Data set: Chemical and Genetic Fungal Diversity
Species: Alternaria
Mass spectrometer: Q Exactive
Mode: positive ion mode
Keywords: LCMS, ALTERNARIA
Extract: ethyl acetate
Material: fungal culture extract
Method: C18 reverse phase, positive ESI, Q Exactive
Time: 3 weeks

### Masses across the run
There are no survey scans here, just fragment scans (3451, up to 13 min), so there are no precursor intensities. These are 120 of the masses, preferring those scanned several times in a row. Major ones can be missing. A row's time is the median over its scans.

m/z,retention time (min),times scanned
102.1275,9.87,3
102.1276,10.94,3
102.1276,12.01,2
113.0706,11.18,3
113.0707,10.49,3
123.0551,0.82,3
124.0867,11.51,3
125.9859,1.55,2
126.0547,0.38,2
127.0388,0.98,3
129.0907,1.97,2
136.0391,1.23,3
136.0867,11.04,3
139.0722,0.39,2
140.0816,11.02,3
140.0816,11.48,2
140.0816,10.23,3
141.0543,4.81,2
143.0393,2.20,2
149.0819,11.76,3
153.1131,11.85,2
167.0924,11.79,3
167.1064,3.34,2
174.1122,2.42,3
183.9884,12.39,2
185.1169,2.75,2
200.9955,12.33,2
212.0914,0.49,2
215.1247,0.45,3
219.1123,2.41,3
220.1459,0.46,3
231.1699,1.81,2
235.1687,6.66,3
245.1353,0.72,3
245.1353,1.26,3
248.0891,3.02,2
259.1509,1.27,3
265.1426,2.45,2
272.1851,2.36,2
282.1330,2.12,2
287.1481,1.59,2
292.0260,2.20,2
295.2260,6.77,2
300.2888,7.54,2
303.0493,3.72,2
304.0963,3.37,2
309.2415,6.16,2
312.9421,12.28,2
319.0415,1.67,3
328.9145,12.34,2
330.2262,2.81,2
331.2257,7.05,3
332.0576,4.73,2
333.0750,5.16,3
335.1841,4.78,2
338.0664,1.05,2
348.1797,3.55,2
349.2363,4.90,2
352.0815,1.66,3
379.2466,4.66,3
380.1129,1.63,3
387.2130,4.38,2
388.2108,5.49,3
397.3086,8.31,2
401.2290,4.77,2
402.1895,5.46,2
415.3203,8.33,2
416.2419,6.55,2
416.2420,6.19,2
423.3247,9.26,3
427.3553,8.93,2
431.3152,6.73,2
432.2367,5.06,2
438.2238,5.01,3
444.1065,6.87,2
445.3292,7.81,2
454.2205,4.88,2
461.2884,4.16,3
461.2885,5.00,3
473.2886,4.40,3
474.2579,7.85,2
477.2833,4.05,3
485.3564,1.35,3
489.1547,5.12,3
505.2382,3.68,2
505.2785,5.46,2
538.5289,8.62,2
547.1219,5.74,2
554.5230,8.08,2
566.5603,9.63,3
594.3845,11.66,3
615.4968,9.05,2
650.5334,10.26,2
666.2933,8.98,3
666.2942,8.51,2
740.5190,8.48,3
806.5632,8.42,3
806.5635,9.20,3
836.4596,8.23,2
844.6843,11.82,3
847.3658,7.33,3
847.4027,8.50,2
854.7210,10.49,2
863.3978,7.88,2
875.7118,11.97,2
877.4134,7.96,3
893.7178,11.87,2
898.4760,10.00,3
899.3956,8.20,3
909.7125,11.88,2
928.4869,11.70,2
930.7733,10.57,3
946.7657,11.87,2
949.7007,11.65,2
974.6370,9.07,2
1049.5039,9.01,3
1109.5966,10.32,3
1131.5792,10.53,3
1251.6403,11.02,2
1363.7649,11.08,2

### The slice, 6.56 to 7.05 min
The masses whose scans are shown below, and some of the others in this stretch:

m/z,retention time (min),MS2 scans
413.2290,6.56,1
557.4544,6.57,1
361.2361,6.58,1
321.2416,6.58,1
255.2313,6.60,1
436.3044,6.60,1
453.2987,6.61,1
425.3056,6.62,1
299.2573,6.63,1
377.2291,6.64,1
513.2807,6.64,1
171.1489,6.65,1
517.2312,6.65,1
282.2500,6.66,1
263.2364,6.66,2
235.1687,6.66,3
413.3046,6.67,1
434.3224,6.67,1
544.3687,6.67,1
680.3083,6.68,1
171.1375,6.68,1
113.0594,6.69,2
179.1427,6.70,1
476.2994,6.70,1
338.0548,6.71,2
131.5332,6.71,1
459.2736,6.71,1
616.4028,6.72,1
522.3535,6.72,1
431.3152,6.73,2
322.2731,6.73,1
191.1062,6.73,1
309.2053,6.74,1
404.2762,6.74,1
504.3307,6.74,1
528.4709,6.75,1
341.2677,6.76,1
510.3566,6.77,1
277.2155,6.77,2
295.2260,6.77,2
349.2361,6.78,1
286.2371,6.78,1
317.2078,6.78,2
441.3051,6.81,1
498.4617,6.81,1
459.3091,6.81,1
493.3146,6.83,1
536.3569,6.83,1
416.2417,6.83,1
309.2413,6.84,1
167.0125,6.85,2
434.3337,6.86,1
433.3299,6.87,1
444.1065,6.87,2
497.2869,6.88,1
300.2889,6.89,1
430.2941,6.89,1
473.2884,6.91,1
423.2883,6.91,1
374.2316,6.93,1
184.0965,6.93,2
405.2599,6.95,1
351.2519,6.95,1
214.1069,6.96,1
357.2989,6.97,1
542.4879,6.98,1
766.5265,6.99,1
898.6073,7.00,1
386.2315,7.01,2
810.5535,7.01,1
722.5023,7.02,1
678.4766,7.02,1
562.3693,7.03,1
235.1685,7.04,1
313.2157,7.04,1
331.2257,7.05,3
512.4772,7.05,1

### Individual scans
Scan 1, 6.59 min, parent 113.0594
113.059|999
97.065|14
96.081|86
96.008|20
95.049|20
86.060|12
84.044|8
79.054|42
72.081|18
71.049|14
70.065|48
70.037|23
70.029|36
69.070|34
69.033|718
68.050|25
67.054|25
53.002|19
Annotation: Tentatively (Hydroxyethyl)methacrylate, C=C(C)C(=O)OCCO (C6H10O3, [M+H-H2O]+). Confidence 0.67.
Peaks: 113.059 = precursor; 69.070 = C5H9+ (CO2 lost); 69.033 = C4H5O+ (C2H4O lost)
Structure candidates for C6H10O3 [M+H-H2O]+, most likely first: (Hydroxyethyl)methacrylate, C=C(C)C(=O)OCCO: 67%; none of these: 33%

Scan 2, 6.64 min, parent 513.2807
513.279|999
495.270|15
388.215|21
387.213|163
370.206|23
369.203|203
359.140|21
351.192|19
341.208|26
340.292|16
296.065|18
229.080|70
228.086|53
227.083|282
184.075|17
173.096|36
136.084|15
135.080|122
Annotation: Ion C28H42NaO7+, likely [M+Na]+ of C28H42O7; structure open. This scan alone may not settle the call. Confidence 0.72.
Peaks: 513.279 = precursor; 495.270 = C28H40NaO6+ (H2O lost); 387.213 = C21H32NaO5+ (C7H10O2 lost); 369.203 = C21H30NaO4+ (C7H12O3 lost); 351.192 = C21H28NaO3+ (C7H14O4 lost); 341.208 = C20H30NaO3+ (C8H12O4 lost); 173.096 = C12H13O+; 135.080 = C9H11O+

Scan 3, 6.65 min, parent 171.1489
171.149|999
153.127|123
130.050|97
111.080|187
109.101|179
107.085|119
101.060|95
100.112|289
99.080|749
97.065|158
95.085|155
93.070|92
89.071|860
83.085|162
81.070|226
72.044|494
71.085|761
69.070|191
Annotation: Ion C9H19N2O+, likely [M+H]+ of C9H18N2O; structure open. Confidence 0.88.
Peaks: 171.149 = precursor; 111.080 = C7H11O+ (C2H8N2 lost); 109.101 = C8H13+ (CH6N2O lost); 107.085 = C8H11+; 100.112 = C6H14N+ (C3H5NO lost); 99.080 = C6H11O+ (C3H8N2 lost); 97.065 = C6H9O+ (C3H10N2 lost); 95.085 = C7H11+ (C2H8N2O lost); 93.070 = C7H9+; 89.071 = C3H9N2O+ (C6H10 lost); 83.085 = C6H11+ (C3H8N2O lost); 81.070 = C6H9+ (C3H10N2O lost); 72.044 = C3H6NO+ (C6H13N lost); 71.085 = C5H11+ (C4H8N2O lost); 69.070 = C5H9+ (C4H10N2O lost)

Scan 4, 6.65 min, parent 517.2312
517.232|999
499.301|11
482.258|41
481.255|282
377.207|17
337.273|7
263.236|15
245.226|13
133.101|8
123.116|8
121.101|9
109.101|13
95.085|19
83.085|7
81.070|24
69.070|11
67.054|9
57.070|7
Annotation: Ion C27H39ClNaO6+, likely [M+Na]+ of C27H39ClO6; structure open. Confidence 0.81.
Peaks: 517.232 = precursor; 481.255 = C27H38NaO6+ (HCl lost); 263.236 = C18H31O+; 245.226 = C18H29+; 109.101 = C8H13+; 95.085 = C7H11+; 81.070 = C6H9+

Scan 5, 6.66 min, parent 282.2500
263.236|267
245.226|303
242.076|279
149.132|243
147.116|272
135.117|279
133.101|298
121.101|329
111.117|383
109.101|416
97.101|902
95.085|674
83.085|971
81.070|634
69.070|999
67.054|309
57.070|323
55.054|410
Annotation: Composition C18H33O2+; not identified further. What was isolated is the M+1 isotope of that ion. Confidence 0.92.

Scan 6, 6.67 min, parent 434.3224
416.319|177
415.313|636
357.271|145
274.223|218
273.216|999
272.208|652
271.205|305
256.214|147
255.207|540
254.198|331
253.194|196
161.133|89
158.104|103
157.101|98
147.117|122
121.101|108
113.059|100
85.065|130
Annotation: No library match. No confident formula. Fragments with one fitting formula: 157.101 C12H13+, 147.117 C11H15+, 113.059 C6H9O2+, 85.065 C5H9O+.

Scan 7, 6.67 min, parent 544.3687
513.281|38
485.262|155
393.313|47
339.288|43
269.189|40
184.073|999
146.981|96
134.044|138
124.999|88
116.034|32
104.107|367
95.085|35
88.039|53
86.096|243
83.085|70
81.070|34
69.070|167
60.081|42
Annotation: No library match. No confident formula. Fragments with one fitting formula: 104.107 C5H14NO+, 88.039 C3H6NO2+, 86.096 C5H12N+, 83.085 C6H11+, 69.070 C5H9+. Commonly read as 104.107 (choline), though other structures fit.

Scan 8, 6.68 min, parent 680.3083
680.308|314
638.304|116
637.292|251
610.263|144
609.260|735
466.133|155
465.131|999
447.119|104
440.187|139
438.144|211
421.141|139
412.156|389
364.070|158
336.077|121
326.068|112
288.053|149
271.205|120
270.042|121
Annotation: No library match. No confident formula.

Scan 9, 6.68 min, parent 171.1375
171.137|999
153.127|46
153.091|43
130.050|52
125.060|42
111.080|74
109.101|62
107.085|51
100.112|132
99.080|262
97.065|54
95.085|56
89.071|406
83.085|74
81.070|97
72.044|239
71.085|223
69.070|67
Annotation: Ion C10H19O2+, likely [M+H]+ of C10H18O2; structure open. Confidence 0.97.
Peaks: 171.137 = precursor; 153.127 = C10H17O+ (H2O lost); 111.080 = C7H11O+ (C3H8O lost); 109.101 = C8H13+ (C2H6O2 lost); 107.085 = C8H11+; 99.080 = C6H11O+ (C4H8O lost); 97.065 = C6H9O+ (C4H10O lost); 95.085 = C7H11+ (C3H8O2 lost); 83.085 = C6H11+ (C4H8O2 lost); 81.070 = C6H9+ (C4H10O2 lost); 71.085 = C5H11+ (C5H8O2 lost); 69.070 = C5H9+ (C5H10O2 lost)
Structure candidates for C10H18O2 [M+H]+, most likely first: 3-methylnonane-2,4-dione, CCCCCC(=O)C(C)C(C)=O: 12%; none of these: 88%

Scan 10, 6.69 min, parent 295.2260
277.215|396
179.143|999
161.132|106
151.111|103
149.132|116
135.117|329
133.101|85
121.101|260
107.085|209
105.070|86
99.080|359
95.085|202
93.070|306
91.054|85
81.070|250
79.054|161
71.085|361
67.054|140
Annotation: FA 18:3;O, C18H30O3, [M+H]+ (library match). Belongs to fatty acid.
Peaks: 277.215 = C18H29O2+ (H2O lost); 179.143 = C12H19O+ (C6H12O2 lost); 161.132 = C12H17+ (C6H14O3 lost); 151.111 = C10H15O+ (C8H16O2 lost); 149.132 = C11H17+ (C7H14O3 lost); 135.117 = C10H15+ (C8H16O3 lost); 133.101 = C10H13+ (C8H18O3 lost); 107.085 = C8H11+ (C10H20O3 lost); 105.070 = C8H9+ (C10H22O3 lost); 99.080 = C6H11O+ (C12H20O2 lost); 95.085 = C7H11+; 93.070 = C7H9+; 91.054 = C7H7+; 81.070 = C6H9+; 79.054 = C6H7+; 71.085 = C5H11+; 67.054 = C5H7+

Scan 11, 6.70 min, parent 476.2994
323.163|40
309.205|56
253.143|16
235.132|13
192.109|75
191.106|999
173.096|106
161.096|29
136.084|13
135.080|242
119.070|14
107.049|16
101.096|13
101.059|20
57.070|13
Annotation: [M+NH4]+ of C27H38O6, probably CCCCOCCOCC(O)COc1ccc(C(C)(C)c2ccc(OCC3CO3)cc2)cc1. Confidence 0.78. Likely class: Benzene and substituted derivatives.
Peaks: 309.205 = C18H29O4+ (piece *C(C)(C)c1ccc(OCC(O)COCCOCCCC)cc1); 191.106 = C12H15O2+ (piece *C(C)(C)c1ccc(OCC2CO2)cc1); 173.096 = C12H13O+; 135.080 = C9H11O+
Structure candidates for C27H38O6 [M+NH4]+, most likely first: CCCCOCCOCC(O)COc1ccc(C(C)(C)c2ccc(OCC3CO3)cc2)cc1: 78%; none of these: 22%

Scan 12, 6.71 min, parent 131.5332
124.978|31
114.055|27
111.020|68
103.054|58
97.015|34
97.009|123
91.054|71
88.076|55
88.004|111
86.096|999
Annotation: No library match. No confident formula.

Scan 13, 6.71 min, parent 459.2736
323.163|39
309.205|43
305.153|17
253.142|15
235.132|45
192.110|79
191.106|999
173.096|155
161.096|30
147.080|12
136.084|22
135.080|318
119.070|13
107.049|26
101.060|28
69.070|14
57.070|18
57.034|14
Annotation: Comes out with scan 11, and the two masses fit one molecule, C27H38O6, as [M+NH4]+ there and [M+H]+ here. [M+H]+ of C27H38O6, probably CCCCOCCOCC(O)COc1ccc(C(C)(C)c2ccc(OCC3CO3)cc2)cc1. Confidence 0.71. Likely class: Benzene and substituted derivatives.
Peaks: 309.205 = C18H29O4+ (piece *C(C)(C)c1ccc(OCC(O)COCCOCCCC)cc1); 235.132 = C14H19O3+; 191.106 = C12H15O2+ (piece *C(C)(C)c1ccc(OCC2CO2)cc1); 173.096 = C12H13O+; 135.080 = C9H11O+
Structure candidates for C27H38O6 [M+H]+, most likely first: CCCCOCCOCC(O)COc1ccc(C(C)(C)c2ccc(OCC3CO3)cc2)cc1: 71%; none of these: 29%

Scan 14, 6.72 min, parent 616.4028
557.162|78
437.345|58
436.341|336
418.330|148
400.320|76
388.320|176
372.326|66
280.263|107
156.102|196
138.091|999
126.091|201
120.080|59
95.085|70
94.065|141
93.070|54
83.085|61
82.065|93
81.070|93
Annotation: Ion C32H58NO10+, likely [M+H]+ of C32H57NO10; structure open. Confidence 0.89.
Peaks: 436.341 = C26H46NO4+ (C6H12O6 lost); 418.330 = C26H44NO3+ (C6H14O7 lost); 388.320 = C25H42NO2+; 372.326 = C25H42NO+; 280.263 = C18H34NO+; 156.102 = C8H14NO2+; 138.091 = C8H12NO+; 126.091 = C7H12NO+; 120.080 = C8H10N+; 95.085 = C7H11+; 94.065 = C6H8N+; 93.070 = C7H9+; 83.085 = C6H11+; 82.065 = C5H8N+; 81.070 = C6H9+

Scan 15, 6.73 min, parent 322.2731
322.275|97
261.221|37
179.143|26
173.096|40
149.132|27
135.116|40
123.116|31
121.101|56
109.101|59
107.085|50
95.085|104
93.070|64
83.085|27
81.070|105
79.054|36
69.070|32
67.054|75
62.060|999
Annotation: Tentatively the lipid NAE 18:3 (C20H35NO2, [M+H]+). Confidence 0.98.
Peaks: 322.275 = precursor; 109.101 = C8H13+; 107.085 = C8H11+; 95.085 = C7H11+; 93.070 = C7H9+; 81.070 = C6H9+; 67.054 = C5H7+; 62.060 = C2H8NO+

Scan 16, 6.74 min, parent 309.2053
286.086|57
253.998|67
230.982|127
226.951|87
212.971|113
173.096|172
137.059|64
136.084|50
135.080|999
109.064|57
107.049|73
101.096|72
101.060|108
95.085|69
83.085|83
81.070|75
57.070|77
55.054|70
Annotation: Best ion formula, uncertain: C18H29O4+. Confidence 0.78.
Peaks: 137.059 = C8H9O2+ (C10H20O2 lost); 135.080 = C9H11O+ (C9H18O3 lost); 109.064 = C7H9O+; 107.049 = C7H7O+; 101.096 = C6H13O+; 101.060 = C5H9O2+; 95.085 = C7H11+; 83.085 = C6H11+; 81.070 = C6H9+; 57.070 = C4H9+; 55.054 = C4H7+

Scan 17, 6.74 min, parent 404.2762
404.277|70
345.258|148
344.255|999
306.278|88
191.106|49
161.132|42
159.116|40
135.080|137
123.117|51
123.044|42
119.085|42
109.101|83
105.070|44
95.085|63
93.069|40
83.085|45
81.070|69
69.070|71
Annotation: Best ion formula, uncertain: C22H39NNaO4+. Confidence 0.68.
Peaks: 404.277 = precursor; 344.255 = C20H35NNaO2+ (C2H4O2 lost); 306.278 = C20H36NO+ (C2H3NaO3 lost); 191.106 = C12H15O2+; 161.132 = C12H17+; 159.116 = C12H15+; 135.080 = C9H11O+; 123.117 = C9H15+; 123.044 = C7H7O2+; 119.085 = C9H11+; 109.101 = C8H13+; 105.070 = C8H9+; 95.085 = C7H11+; 93.069 = C7H9+; 83.085 = C6H11+; 81.070 = C6H9+; 69.070 = C5H9+

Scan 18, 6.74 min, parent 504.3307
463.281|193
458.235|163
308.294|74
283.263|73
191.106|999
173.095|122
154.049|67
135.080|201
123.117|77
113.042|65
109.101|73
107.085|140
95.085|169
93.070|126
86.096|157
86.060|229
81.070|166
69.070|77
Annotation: Best ion formula, uncertain: C29H46NO6+. This scan alone may not settle the call. Confidence 0.81.
Peaks: 308.294 = C20H38NO+ (C9H8O5 lost); 283.263 = C18H35O2+; 191.106 = C12H15O2+; 173.095 = C12H13O+; 154.049 = C7H8NO3+; 135.080 = C9H11O+; 123.117 = C9H15+; 109.101 = C8H13+; 107.085 = C8H11+; 95.085 = C7H11+; 93.070 = C7H9+; 86.096 = C5H12N+; 86.060 = C4H8NO+; 81.070 = C6H9+; 69.070 = C5H9+

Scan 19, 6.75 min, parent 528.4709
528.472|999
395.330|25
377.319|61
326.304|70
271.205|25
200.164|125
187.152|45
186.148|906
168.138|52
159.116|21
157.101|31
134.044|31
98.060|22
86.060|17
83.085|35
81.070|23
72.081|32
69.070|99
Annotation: Best ion formula, uncertain: C30H62N3O4+. Confidence 0.56.
Peaks: 528.472 = precursor; 326.304 = C20H40NO2+; 200.164 = C11H22NO2+; 186.148 = C10H20NO2+; 168.138 = C10H18NO+; 69.070 = C5H9+

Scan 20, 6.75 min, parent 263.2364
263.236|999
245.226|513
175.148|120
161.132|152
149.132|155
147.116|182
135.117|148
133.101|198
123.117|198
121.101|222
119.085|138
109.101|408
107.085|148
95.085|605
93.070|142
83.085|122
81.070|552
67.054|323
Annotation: Composition C18H31O+; not identified further. Confidence 1.00. Likely class: Fatty Acyls.
Peaks: 263.236 = precursor; 245.226 = C18H29+ (H2O lost); 175.148 = C13H19+ (C5H12O lost); 161.132 = C12H17+ (C6H14O lost); 149.132 = C11H17+ (C7H14O lost); 147.116 = C11H15+ (C7H16O lost); 135.117 = C10H15+ (C8H16O lost); 133.101 = C10H13+ (C8H18O lost); 123.117 = C9H15+ (C9H16O lost); 119.085 = C9H11+ (C9H20O lost); 109.101 = C8H13+ (C10H18O lost); 107.085 = C8H11+ (C10H20O lost); 95.085 = C7H11+ (C11H20O lost); 93.070 = C7H9+ (C11H22O lost); 83.085 = C6H11+ (C12H20O lost); 81.070 = C6H9+ (C12H22O lost); 67.054 = C5H7+ (C13H24O lost)

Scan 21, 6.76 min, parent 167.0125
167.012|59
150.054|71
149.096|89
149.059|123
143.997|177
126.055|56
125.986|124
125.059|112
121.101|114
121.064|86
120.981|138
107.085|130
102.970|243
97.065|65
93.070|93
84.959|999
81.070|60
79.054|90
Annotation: Best ion formula, uncertain: C11H3O2+. Possibly formed in the source.

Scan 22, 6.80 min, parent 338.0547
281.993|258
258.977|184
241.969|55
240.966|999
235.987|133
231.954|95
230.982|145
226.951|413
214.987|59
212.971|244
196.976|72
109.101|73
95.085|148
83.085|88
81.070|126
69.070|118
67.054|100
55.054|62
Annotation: Reads as inorganic or metal-containing ion. Confidence 0.80.

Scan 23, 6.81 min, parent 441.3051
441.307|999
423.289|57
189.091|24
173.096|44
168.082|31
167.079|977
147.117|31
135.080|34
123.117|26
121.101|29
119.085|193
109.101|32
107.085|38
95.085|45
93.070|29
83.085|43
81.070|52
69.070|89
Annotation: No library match. No confident formula. Fragments with one fitting formula: 119.085 C9H11+, 81.070 C6H9+, 69.070 C5H9+.

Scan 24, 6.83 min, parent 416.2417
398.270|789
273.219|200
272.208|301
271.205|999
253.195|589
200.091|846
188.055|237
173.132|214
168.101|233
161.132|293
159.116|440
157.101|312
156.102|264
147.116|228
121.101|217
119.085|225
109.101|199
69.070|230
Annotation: Ion C24H34NO5+, likely [M+H]+ of C24H33NO5; structure open. Confidence 0.88.
Peaks: 271.205 = C19H27O+ (C5H7NO4 lost); 253.195 = C19H25+ (C5H9NO5 lost); 200.091 = C9H14NO4+; 188.055 = C7H10NO5+; 173.132 = C13H17+; 168.101 = C9H14NO2+; 161.132 = C12H17+; 159.116 = C12H15+; 157.101 = C12H13+; 156.102 = C8H14NO2+; 147.116 = C11H15+; 119.085 = C9H11+; 109.101 = C8H13+; 69.070 = C5H9+

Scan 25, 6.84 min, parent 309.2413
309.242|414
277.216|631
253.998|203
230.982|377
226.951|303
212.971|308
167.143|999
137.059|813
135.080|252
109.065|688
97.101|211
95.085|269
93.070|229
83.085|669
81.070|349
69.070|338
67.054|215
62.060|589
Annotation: Ion C19H33O3+, likely [M+H]+ of C19H32O3; structure open. Confidence 0.81.
Peaks: 309.242 = precursor; 277.216 = C18H29O2+ (CH4O lost); 167.143 = C11H19O+ (C8H14O2 lost); 137.059 = C8H9O2+ (C11H24O lost); 135.080 = C9H11O+ (C10H22O2 lost); 109.065 = C7H9O+; 97.101 = C7H13+; 95.085 = C7H11+; 93.070 = C7H9+; 83.085 = C6H11+; 81.070 = C6H9+; 69.070 = C5H9+; 67.054 = C5H7+

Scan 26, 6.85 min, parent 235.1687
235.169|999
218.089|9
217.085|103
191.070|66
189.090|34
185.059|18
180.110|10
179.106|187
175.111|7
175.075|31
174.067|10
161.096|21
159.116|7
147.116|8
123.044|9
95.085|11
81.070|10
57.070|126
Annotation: Ion C15H23O2+, likely [M+H]+ of C15H22O2; structure open. Confidence 0.97.
Peaks: 235.169 = precursor; 179.106 = C11H15O2+ (C4H8 lost); 161.096 = C11H13O+ (C4H10O lost); 147.116 = C11H15+ (C4H8O2 lost); 123.044 = C7H7O2+ (C8H16 lost); 95.085 = C7H11+ (C8H12O2 lost); 81.070 = C6H9+ (C9H14O2 lost); 57.070 = C4H9+ (C11H14O2 lost)
Structure candidates for C15H22O2 [M+H]+, most likely first: 3,5-Ditert-butyl-4-hydroxybenzaldehyde, CC(C)(C)c1cc(C=O)cc(C(C)(C)C)c1O: 39%; 3,5-Di-tert-butylsalicylaldehyde, CC(C)(C)c1cc(C=O)c(O)c(C(C)(C)C)c1: 19%; 3,5-Di-tert-butylbenzoic acid, CC(C)(C)c1cc(C(=O)O)cc(C(C)(C)C)c1: 4%; none of these: 38%

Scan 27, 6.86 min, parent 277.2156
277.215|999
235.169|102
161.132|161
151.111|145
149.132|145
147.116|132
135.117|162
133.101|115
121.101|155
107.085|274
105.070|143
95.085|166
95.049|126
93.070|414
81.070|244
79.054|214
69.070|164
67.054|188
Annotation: Comes out with scan 10, and the two masses fit one molecule, C18H30O3, as [M+H]+ there and [M+H-H2O]+ here. That would make the ion C18H29O2+.
Peaks: 277.215 = precursor; 235.169 = C15H23O2+ (C3H6 lost); 161.132 = C12H17+ (C6H12O2 lost); 151.111 = C10H15O+ (C8H14O lost); 149.132 = C11H17+ (C7H12O2 lost); 147.116 = C11H15+ (C7H14O2 lost); 135.117 = C10H15+ (C8H14O2 lost); 133.101 = C10H13+ (C8H16O2 lost); 107.085 = C8H11+ (C10H18O2 lost); 105.070 = C8H9+ (C10H20O2 lost); 95.085 = C7H11+ (C11H18O2 lost); 95.049 = C6H7O+ (C12H22O lost); 93.070 = C7H9+ (C11H20O2 lost); 81.070 = C6H9+ (C12H20O2 lost); 79.054 = C6H7+ (C12H22O2 lost); 69.070 = C5H9+; 67.054 = C5H7+

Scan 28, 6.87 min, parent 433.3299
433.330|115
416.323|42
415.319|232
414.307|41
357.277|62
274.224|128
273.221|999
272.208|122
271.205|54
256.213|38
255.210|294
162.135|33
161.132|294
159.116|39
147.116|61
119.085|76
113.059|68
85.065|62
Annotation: Ion C27H45O4+, likely [M+H]+ of C27H44O4; structure open. Confidence 0.96.
Peaks: 433.330 = precursor; 415.319 = C27H43O3+ (H2O lost); 357.277 = C24H37O2+ (C3H8O2 lost); 273.221 = C19H29O+ (C8H16O3 lost); 271.205 = C19H27O+ (C8H18O3 lost); 255.210 = C19H27+ (C8H18O4 lost); 161.132 = C12H17+; 147.116 = C11H15+; 119.085 = C9H11+; 113.059 = C6H9O2+; 85.065 = C5H9O+

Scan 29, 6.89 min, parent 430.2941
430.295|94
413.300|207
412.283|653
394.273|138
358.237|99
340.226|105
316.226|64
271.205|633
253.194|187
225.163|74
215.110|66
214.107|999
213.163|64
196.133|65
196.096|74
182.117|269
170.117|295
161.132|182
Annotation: [M+H]+ of C26H39NO4; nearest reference CCC(C)c1c(O)c(C(=O)C2C3C(C)CC(C)CC3C=CC2C2(C)OC2C)c(O)n1C, or a close isomer.
Peaks: 430.295 = precursor; 412.283 = C26H38NO3+ (H2O lost); 394.273 = C26H36NO2+ (2 H2O lost); 358.237 = C22H32NO3+ (C4H8O lost); 340.226 = C22H30NO2+ (C4H10O2 lost); 316.226 = C20H30NO2+ (C6H10O2 lost); 225.163 = C17H21+; 214.107 = C10H16NO4+; 213.163 = C16H21+; 196.133 = C11H18NO2+; 196.096 = C10H14NO3+; 182.117 = C10H16NO2+; 170.117 = C9H16NO2+; 161.132 = C12H17+

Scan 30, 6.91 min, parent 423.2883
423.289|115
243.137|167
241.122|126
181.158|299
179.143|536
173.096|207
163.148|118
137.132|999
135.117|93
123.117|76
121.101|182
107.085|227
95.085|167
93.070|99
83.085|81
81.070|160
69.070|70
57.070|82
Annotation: Best ion formula, uncertain: C28H39O3+. Confidence 0.81.
Peaks: 423.289 = precursor; 243.137 = C16H19O2+ (C12H20O lost); 241.122 = C16H17O2+ (C12H22O lost); 181.158 = C12H21O+; 179.143 = C12H19O+; 173.096 = C12H13O+; 163.148 = C12H19+; 137.132 = C10H17+; 135.117 = C10H15+; 123.117 = C9H15+; 107.085 = C8H11+; 95.085 = C7H11+; 93.070 = C7H9+; 83.085 = C6H11+; 81.070 = C6H9+; 69.070 = C5H9+; 57.070 = C4H9+

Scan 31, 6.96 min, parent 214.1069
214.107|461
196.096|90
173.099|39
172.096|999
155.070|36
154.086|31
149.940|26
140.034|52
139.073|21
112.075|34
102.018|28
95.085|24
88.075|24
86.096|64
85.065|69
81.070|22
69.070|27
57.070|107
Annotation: Composition C10H16NO4+; not identified further. Possibly formed in the source. Confidence 1.00.
Peaks: 214.107 = precursor; 196.096 = C10H14NO3+ (H2O lost); 172.096 = C8H14NO3+ (C2H2O lost); 140.034 = C6H6NO3+ (C4H10O lost); 86.096 = C5H12N+ (C5H4O4 lost); 85.065 = C5H9O+ (C5H7NO3 lost); 57.070 = C4H9+ (C6H7NO4 lost)

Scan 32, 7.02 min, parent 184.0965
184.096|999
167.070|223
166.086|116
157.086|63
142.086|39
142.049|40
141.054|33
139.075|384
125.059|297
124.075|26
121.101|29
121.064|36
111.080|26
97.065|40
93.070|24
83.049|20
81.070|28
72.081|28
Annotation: Ion C9H14NO3+, likely [M+H]+ of C9H13NO3; structure open. Confidence 0.92.
Peaks: 184.096 = precursor; 167.070 = C9H11O3+ (NH3 lost); 166.086 = C9H12NO2+ (H2O lost); 157.086 = C8H13O3+ (HCN lost); 142.086 = C7H12NO2+ (C2H2O lost); 142.049 = C6H8NO3+ (C3H6 lost); 141.054 = C7H9O3+ (C2H5N lost); 139.075 = C8H11O2+ (CH3NO lost); 125.059 = C7H9O2+ (C2H5NO lost); 124.075 = C7H10NO+ (C2H4O2 lost); 121.064 = C8H9O+ (CH5NO2 lost); 111.080 = C7H11O+ (C2H3NO2 lost); 97.065 = C6H9O+ (C3H5NO2 lost); 93.070 = C7H9+ (C2H5NO3 lost); 83.049 = C5H7O+ (C4H7NO2 lost); 81.070 = C6H9+ (C3H5NO3 lost); 72.081 = C4H10N+ (C5H4O3 lost)
Structure candidates for C9H13NO3 [M+H]+, most likely first: 3-Aipta, CC(=O)C1=C(O)C(C(C)C)NC1=O: 15%; none of these: 85%

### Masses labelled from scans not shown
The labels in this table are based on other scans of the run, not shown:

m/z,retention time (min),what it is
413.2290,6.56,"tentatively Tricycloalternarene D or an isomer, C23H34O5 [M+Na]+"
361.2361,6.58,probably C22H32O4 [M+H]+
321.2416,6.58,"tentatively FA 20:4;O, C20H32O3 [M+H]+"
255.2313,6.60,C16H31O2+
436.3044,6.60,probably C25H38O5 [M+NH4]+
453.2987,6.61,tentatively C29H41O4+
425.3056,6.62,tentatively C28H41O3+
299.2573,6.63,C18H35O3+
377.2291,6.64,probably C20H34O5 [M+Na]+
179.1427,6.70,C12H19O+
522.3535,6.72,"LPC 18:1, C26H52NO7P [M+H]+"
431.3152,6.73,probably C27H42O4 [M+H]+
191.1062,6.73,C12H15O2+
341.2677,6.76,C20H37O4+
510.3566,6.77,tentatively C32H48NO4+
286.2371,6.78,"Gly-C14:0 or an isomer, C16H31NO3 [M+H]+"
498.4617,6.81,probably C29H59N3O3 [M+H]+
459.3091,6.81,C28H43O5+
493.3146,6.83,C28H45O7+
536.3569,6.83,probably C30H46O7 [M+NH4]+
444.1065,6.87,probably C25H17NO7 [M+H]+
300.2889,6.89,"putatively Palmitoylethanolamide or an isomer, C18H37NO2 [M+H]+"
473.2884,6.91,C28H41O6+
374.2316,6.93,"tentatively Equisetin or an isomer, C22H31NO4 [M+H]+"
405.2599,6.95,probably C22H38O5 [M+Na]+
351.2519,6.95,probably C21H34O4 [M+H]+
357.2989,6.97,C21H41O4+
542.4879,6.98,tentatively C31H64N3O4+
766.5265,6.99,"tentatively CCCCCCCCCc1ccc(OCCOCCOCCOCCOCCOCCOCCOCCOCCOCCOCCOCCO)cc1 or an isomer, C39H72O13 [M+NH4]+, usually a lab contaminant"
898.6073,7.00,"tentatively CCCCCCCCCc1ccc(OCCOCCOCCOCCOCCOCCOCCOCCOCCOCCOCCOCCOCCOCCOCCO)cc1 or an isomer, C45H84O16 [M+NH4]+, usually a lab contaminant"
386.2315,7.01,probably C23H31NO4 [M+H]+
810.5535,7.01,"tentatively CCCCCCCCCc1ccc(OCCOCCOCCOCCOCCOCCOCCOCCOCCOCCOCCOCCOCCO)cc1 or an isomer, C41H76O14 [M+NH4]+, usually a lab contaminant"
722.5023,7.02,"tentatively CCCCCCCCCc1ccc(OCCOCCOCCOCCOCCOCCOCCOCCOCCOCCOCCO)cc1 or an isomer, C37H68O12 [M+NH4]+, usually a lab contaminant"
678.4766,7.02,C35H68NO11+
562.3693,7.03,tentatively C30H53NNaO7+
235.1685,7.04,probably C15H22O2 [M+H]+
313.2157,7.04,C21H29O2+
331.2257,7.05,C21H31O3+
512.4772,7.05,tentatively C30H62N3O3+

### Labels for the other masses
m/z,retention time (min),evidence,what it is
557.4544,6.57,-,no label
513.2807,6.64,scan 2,probably C28H42O7 [M+Na]+
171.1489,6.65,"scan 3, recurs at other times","probably C9H18N2O [M+H]+ (perhaps background, or a peak's tail)"
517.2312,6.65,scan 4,probably C27H39ClO6 [M+Na]+
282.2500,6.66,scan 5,perhaps an isotope peak of C18H33O2+
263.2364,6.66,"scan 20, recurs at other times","C18H31O+ (perhaps background, or a peak's tail)"
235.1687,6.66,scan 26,probably C15H22O2 [M+H]+
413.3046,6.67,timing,probably [M+H-H2O]+ of the molecule that gives 431.3152 (C27H42O4)
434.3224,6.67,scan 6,no label
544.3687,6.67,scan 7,no label
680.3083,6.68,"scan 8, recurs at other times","no label (perhaps background, or a peak's tail)"
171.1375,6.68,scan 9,probably C10H18O2 [M+H]+
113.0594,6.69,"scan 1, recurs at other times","tentatively (Hydroxyethyl)methacrylate, C6H10O3 [M+H-H2O]+, usually a lab contaminant (perhaps background, or a peak's tail)"
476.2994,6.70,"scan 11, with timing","probably [M+NH4]+ of the molecule that gives 459.2736 (C27H38O6), usually a lab contaminant"
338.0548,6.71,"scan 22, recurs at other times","probably an inorganic or metal-containing ion (perhaps background, or a peak's tail)"
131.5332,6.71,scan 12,no label
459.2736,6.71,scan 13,"likely CCCCOCCOCC(O)COc1ccc(C(C)(C)c2ccc(OCC3CO3)cc2)cc1, C27H38O6 [M+H]+, usually a lab contaminant"
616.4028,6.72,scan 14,probably C32H57NO10 [M+H]+
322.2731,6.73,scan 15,"tentatively NAE 18:3, C20H35NO2 [M+H]+"
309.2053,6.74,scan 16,tentatively C18H29O4+
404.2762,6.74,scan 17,tentatively C22H39NNaO4+
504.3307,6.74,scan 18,tentatively C29H46NO6+
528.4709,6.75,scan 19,tentatively C30H62N3O4+
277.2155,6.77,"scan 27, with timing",probably [M+H-H2O]+ of the molecule that gives 295.2260 (putatively FA 18:3;O)
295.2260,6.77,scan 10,"putatively FA 18:3;O, C18H30O3 [M+H]+"
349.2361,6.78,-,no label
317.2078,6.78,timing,probably [M+Na]+ of the molecule that gives 295.2260 (putatively FA 18:3;O)
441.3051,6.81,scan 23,no label
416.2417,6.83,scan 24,probably C24H33NO5 [M+H]+
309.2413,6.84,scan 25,probably C19H32O3 [M+H]+
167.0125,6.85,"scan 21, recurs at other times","tentatively C11H3O2+ (perhaps background, or a peak's tail)"
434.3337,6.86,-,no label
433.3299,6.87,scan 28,probably C27H44O4 [M+H]+
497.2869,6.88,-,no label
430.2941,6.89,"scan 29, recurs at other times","tentatively CCC(C)c1c(O)c(C(=O)C2C3C(C)CC(C)CC3C=CC2C2(C)OC2C)c(O)n1C or an isomer, C26H39NO4 [M+H]+ (perhaps background, or a peak's tail)"
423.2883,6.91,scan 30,tentatively C28H39O3+
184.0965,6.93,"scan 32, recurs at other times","probably C9H13NO3 [M+H]+ (perhaps background, or a peak's tail)"
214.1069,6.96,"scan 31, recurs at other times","C10H16NO4+ (perhaps background, or a peak's tail)"

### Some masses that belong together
- At 6.71 min, 2 masses probably come from one molecule, likely CCCCOCCOCC(O)COc1ccc(C(C)(C)c2ccc(OCC3CO3)cc2)cc1 (C27H38O6), usually a lab contaminant: 459.2736 [M+H]+ and 476.2994 [M+NH4]+.
- At 6.73 min, 2 masses probably come from one molecule, C27H42O4: 431.3152 [M+H]+ and 413.3046 [M+H-H2O]+.
- At 6.77 min, 3 masses probably come from one molecule, putatively FA 18:3;O (C18H30O3): 295.2260 [M+H]+, 317.2078 [M+Na]+ and 277.2155 [M+H-H2O]+.